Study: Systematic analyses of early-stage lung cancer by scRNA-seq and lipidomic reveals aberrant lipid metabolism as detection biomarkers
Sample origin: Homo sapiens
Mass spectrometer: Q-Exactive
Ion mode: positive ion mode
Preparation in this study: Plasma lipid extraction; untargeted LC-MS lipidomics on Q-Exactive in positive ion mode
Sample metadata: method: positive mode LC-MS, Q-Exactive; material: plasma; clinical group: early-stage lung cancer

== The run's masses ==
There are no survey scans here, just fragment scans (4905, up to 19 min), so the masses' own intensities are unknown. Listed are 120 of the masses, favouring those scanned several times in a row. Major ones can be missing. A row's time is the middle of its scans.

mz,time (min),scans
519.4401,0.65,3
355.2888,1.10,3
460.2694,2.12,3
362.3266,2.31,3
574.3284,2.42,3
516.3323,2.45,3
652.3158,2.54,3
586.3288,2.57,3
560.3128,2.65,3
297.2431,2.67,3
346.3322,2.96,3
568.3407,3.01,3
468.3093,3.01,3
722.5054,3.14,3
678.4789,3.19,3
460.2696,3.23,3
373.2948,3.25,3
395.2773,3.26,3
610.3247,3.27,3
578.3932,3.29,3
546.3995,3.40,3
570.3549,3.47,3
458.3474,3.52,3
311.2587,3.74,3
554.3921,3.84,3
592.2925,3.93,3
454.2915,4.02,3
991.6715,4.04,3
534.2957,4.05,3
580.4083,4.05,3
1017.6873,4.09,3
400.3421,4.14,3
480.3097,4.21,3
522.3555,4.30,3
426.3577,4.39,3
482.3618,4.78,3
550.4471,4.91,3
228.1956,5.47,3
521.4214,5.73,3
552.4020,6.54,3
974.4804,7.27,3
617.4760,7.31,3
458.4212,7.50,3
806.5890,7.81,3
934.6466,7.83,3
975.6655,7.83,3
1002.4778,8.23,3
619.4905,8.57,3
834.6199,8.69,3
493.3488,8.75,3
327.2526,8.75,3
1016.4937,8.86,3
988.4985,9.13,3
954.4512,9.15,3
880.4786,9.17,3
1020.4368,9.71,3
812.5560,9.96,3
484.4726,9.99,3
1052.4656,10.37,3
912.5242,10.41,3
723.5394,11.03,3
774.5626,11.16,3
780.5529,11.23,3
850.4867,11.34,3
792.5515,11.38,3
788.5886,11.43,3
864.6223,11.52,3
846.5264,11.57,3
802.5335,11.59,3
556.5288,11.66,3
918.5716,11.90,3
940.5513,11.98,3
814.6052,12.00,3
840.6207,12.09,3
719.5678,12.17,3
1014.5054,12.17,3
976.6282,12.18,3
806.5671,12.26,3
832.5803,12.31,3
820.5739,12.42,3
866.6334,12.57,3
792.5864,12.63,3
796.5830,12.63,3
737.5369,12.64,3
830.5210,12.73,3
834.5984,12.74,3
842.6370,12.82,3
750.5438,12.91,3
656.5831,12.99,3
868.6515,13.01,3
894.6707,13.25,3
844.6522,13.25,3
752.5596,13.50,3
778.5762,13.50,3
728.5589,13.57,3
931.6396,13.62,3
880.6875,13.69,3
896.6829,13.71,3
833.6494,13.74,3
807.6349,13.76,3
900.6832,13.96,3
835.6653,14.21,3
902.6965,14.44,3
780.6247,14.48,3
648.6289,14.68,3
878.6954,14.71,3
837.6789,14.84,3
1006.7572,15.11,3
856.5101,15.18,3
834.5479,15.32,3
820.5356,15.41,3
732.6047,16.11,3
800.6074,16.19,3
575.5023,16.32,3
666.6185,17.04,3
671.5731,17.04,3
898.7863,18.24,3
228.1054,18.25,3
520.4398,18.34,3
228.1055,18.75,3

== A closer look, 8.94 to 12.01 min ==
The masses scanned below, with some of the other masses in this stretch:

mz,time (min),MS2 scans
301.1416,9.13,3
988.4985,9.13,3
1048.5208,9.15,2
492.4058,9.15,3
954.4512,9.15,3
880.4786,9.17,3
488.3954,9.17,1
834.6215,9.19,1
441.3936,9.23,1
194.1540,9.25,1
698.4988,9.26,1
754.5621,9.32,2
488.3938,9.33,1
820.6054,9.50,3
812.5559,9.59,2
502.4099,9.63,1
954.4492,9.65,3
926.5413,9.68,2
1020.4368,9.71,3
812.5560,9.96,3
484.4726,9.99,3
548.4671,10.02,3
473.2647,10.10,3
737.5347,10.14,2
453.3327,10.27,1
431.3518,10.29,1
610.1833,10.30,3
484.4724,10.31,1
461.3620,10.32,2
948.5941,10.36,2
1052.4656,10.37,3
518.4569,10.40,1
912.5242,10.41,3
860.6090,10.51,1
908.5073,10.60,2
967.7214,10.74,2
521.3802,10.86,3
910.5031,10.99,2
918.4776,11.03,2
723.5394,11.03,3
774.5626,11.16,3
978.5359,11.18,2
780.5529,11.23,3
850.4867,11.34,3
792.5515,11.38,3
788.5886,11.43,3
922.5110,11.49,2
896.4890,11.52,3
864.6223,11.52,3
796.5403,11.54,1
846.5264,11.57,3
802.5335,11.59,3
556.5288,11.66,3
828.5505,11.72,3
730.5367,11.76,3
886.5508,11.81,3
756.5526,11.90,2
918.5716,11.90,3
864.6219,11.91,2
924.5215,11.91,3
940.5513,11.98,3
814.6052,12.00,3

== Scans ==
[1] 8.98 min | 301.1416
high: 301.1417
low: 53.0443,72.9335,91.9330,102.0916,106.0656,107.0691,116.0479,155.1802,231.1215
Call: Fragments with one fitting formula: 106.0656 C7H8N+. No formula scored well. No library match.

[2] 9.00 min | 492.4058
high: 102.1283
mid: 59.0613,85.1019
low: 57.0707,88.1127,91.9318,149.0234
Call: Ion formula probably C30H54NO4+.
Peak assignments:
  149.0234: C8H5O3+
  85.1019: C6H13+
  57.0707: C4H9+

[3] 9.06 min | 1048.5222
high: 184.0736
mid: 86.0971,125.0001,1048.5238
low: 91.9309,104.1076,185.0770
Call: Fragments with one fitting formula: 104.1076 C5H14NO+, 86.0971 C5H12N+. No formula scored well. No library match.

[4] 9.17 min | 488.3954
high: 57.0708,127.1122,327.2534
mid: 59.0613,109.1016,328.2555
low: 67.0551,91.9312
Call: Ion formula probably C27H54NO6+.
Peak assignments:
  327.2534: C19H35O4+
  127.1122: C8H15O+
  109.1016: C8H13+
  57.0708: C4H9+

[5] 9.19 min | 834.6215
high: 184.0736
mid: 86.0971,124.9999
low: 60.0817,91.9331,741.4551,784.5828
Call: Ion formula probably C45H89NO10P+. Likely class: Glycerophospholipids. This scan alone may not settle the call.
Peak assignments:
  784.5828: C44H83NO8P+
  124.9999: C2H6O4P+
  86.0971: C5H12N+

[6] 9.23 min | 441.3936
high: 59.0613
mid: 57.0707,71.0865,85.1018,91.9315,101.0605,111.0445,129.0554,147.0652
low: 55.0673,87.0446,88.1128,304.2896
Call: Ion C27H53O4+, likely [M+H]+ of C27H52O4; structure open. Likely class: Fatty Acyls.
Peak assignments:
  147.0652: C6H11O4+
  129.0554: C6H9O3+
  111.0445: C6H7O2+
  101.0605: C5H9O2+
  87.0446: C4H7O2+
  85.1018: C6H13+
  71.0865: C5H11+
  57.0707: C4H9+
Chance of each structure for C27H52O4 [M+H]+:
  0.14 CCCCCCCCCCCCCOC(=O)CCCCC(=O)OCCCCCCCC (in silico)
  0.86 something else

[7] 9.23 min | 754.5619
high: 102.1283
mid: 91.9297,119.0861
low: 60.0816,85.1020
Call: Fragments with one fitting formula: 119.0861 C9H11+, 102.1283 C6H16N+, 85.1020 C6H13+. No formula scored well. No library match.

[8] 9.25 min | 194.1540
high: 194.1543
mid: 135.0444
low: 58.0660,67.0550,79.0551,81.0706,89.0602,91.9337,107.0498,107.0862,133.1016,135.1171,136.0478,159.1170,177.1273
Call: Ion C12H20NO+, likely [M+H]+ of C12H19NO; structure open.

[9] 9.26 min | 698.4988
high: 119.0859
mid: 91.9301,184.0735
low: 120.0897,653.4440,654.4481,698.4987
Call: Fragments with one fitting formula: 119.0859 C9H11+. Ranked ion formulas (unconfirmed): C42H68NO7+, score 0.24. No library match.

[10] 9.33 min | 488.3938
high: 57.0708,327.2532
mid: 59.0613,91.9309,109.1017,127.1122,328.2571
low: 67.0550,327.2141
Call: Ion formula probably C27H54NO6+.
Peak assignments:
  327.2532: C19H35O4+
  127.1122: C8H15O+
  109.1017: C8H13+
  57.0708: C4H9+

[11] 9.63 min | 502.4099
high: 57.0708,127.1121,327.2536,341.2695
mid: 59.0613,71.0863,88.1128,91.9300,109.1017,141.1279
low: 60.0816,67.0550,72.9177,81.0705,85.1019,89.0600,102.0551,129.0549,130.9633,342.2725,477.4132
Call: Ion formula C28H56NO6+; adduct and structure open. Likely class: Glycerolipids.
Peak assignments:
  341.2695: C20H37O4+
  327.2536: C19H35O4+
  141.1279: C9H17O+
  129.0549: C6H9O3+
  127.1121: C8H15O+
  109.1017: C8H13+
  85.1019: C6H13+
  81.0705: C6H9+
  71.0863: C5H11+
  67.0550: C5H7+
  57.0708: C4H9+

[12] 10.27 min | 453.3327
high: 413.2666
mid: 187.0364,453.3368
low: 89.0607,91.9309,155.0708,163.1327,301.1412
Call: Ion formula probably C28H46NaO3+. Another ion of the same compound would help confirm this. Much of the strong signal is not assigned to this ion.

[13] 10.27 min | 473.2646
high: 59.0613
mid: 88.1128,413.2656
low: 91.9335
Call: Fragments with one fitting formula: 88.1128 C5H14N+, 59.0613 C2H7N2+. No formula scored well. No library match.

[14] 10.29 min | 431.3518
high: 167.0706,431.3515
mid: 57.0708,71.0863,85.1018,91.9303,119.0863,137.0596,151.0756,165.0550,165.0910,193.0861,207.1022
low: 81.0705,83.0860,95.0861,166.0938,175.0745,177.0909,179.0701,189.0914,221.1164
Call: Ion C28H47O3+, likely [M+H]+ of C28H46O3; structure open.
Peak assignments:
  431.3515: C28H47O3+ precursor
  221.1164: C13H17O3+
  207.1022: C12H15O3+
  193.0861: C11H13O3+
  189.0914: C12H13O2+
  179.0701: C10H11O3+
  177.0909: C11H13O2+
  167.0706: C9H11O3+
  165.0910: C10H13O2+
  165.0550: C9H9O3+
  151.0756: C9H11O2+
  137.0596: C8H9O2+
  119.0863: C9H11+
  95.0861: C7H11+
  85.1018: C6H13+
  83.0860: C6H11+
  81.0705: C6H9+
  71.0863: C5H11+
  57.0708: C4H9+
Chance of each structure for C28H46O3 [M+H]+:
  0.25 CC(=CCC1=C(O)C(C)=C(C)C(=O)C1=O)CCCC(C)CCCC(C)CCCC(C)C
  0.19 CC1=C(C)C2=C(CCC(C)(CCCC(C)CCCC(C)CCCC(C)C)O2)C(=O)C1=O
  0.03 2-hexadecyl-2,7,8-trimethyl-3,4-dihydrochromene-5,6-dione, CCCCCCCCCCCCCCCCC1(C)CCC2=C(O1)C(C)=C(C)C(=O)C2=O
  0.53 something else

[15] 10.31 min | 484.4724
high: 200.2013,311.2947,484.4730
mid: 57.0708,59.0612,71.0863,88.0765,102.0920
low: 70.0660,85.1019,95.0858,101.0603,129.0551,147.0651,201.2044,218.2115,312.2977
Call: Ranked ion formulas (unconfirmed): C30H62NO3+, score 0.70. The first would be C30H61NO3 as [M+H]+. Assuming C30H62NO3+: fragments: 311.2947 C20H39O2+, 218.2115 C12H28NO2+, 200.2013 C12H26NO+, 129.0551 C6H9O3+, 102.0920 C5H12NO+, 101.0603 C5H9O2+, 88.0765 C4H10NO+, 85.1019 C6H13+, 71.0863 C5H11+, 70.0660 C4H8N+, 57.0708 C4H9+. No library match.

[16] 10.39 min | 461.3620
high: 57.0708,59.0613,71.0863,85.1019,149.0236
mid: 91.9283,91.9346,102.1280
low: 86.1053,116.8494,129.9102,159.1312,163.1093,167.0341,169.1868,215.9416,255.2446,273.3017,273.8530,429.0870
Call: Ion formula C29H49O4+; adduct and structure open. This scan alone may not settle the call.
Peak assignments:
  167.0341: C8H7O4+
  149.0236: C8H5O3+
  85.1019: C6H13+
  71.0863: C5H11+
  57.0708: C4H9+

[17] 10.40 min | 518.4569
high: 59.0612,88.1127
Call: Fragments with one fitting formula: 88.1127 C5H14N+, 59.0612 C2H7N2+. No formula scored well. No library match.

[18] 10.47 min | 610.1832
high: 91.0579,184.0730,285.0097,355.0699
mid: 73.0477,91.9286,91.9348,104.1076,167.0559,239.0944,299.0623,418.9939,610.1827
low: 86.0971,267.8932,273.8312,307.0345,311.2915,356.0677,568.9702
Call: Likely siloxane background ion.

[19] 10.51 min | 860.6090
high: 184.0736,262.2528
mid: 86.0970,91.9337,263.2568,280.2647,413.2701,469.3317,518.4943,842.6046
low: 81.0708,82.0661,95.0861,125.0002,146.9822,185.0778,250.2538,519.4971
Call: Neutral losses: H2O to 842.6046. Fragments with one fitting formula: 86.0970 C5H12N+. No formula scored well. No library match.

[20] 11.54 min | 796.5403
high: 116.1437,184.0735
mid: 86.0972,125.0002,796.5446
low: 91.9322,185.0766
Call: Ion formula probably C42H80NNaO9P+. Another ion of the same compound would help confirm this.
Peak assignments:
  796.5446: C42H80NNaO9P+ precursor
  116.1437: C7H18N+
  86.0972: C5H12N+

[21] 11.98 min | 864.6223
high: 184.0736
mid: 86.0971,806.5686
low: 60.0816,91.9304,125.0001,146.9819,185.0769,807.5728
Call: Fragments with one fitting formula: 86.0971 C5H12N+. No formula scored well. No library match. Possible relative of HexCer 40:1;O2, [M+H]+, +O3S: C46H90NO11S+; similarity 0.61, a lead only.

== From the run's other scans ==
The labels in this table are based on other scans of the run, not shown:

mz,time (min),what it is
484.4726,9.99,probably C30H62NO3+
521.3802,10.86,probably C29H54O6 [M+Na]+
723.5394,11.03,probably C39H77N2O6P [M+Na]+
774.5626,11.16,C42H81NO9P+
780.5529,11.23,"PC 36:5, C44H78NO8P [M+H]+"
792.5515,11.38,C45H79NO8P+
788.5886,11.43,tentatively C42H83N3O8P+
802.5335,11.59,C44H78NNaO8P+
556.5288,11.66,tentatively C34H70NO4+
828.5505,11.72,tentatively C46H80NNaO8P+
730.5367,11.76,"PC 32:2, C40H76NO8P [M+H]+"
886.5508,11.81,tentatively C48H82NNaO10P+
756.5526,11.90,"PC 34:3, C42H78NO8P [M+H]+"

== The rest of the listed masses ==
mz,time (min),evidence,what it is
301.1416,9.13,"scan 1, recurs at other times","unknown (perhaps background, or a peak's tail)"
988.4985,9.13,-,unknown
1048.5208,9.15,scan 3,unknown
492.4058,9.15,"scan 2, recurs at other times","tentatively C30H54NO4+ (perhaps background, or a peak's tail)"
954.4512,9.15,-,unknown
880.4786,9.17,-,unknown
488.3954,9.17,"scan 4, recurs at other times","tentatively C27H54NO6+ (perhaps background, or a peak's tail)"
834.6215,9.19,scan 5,tentatively C45H89NO10P+
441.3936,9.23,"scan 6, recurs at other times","probably C27H52O4 [M+H]+ (perhaps background, or a peak's tail)"
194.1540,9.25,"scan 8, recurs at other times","probably C12H19NO [M+H]+ (perhaps background, or a peak's tail)"
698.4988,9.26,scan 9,unknown
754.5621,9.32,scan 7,unknown
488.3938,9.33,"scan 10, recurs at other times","tentatively C27H54NO6+ (perhaps background, or a peak's tail)"
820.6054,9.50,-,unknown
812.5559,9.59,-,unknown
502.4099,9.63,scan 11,C28H56NO6+
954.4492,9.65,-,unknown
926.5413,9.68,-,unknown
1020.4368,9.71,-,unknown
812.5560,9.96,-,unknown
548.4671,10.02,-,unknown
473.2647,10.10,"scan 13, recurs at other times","unknown (perhaps background, or a peak's tail)"
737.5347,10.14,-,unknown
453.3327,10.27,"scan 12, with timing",probably [M+Na]+ of the molecule that gives 431.3518 (C28H46O3)
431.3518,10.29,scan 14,probably C28H46O3 [M+H]+
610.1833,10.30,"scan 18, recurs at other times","probably a siloxane background ion (perhaps background, or a peak's tail)"
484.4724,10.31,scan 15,unknown
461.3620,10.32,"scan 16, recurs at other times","probably C29H49O4+ (perhaps background, or a peak's tail)"
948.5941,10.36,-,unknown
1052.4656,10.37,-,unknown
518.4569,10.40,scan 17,unknown
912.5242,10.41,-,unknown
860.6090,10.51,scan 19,unknown
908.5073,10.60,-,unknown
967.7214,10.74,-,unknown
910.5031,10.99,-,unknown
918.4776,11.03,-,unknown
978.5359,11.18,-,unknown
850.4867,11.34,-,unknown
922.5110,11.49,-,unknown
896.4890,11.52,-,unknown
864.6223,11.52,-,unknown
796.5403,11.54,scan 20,tentatively C42H80NNaO9P+
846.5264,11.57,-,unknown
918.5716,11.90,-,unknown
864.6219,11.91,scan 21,unknown
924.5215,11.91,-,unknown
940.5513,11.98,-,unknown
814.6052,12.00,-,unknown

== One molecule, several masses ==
- At 10.29 min, 2 masses probably come from one molecule, C28H46O3: 431.3518 [M+H]+ and 453.3327 [M+Na]+.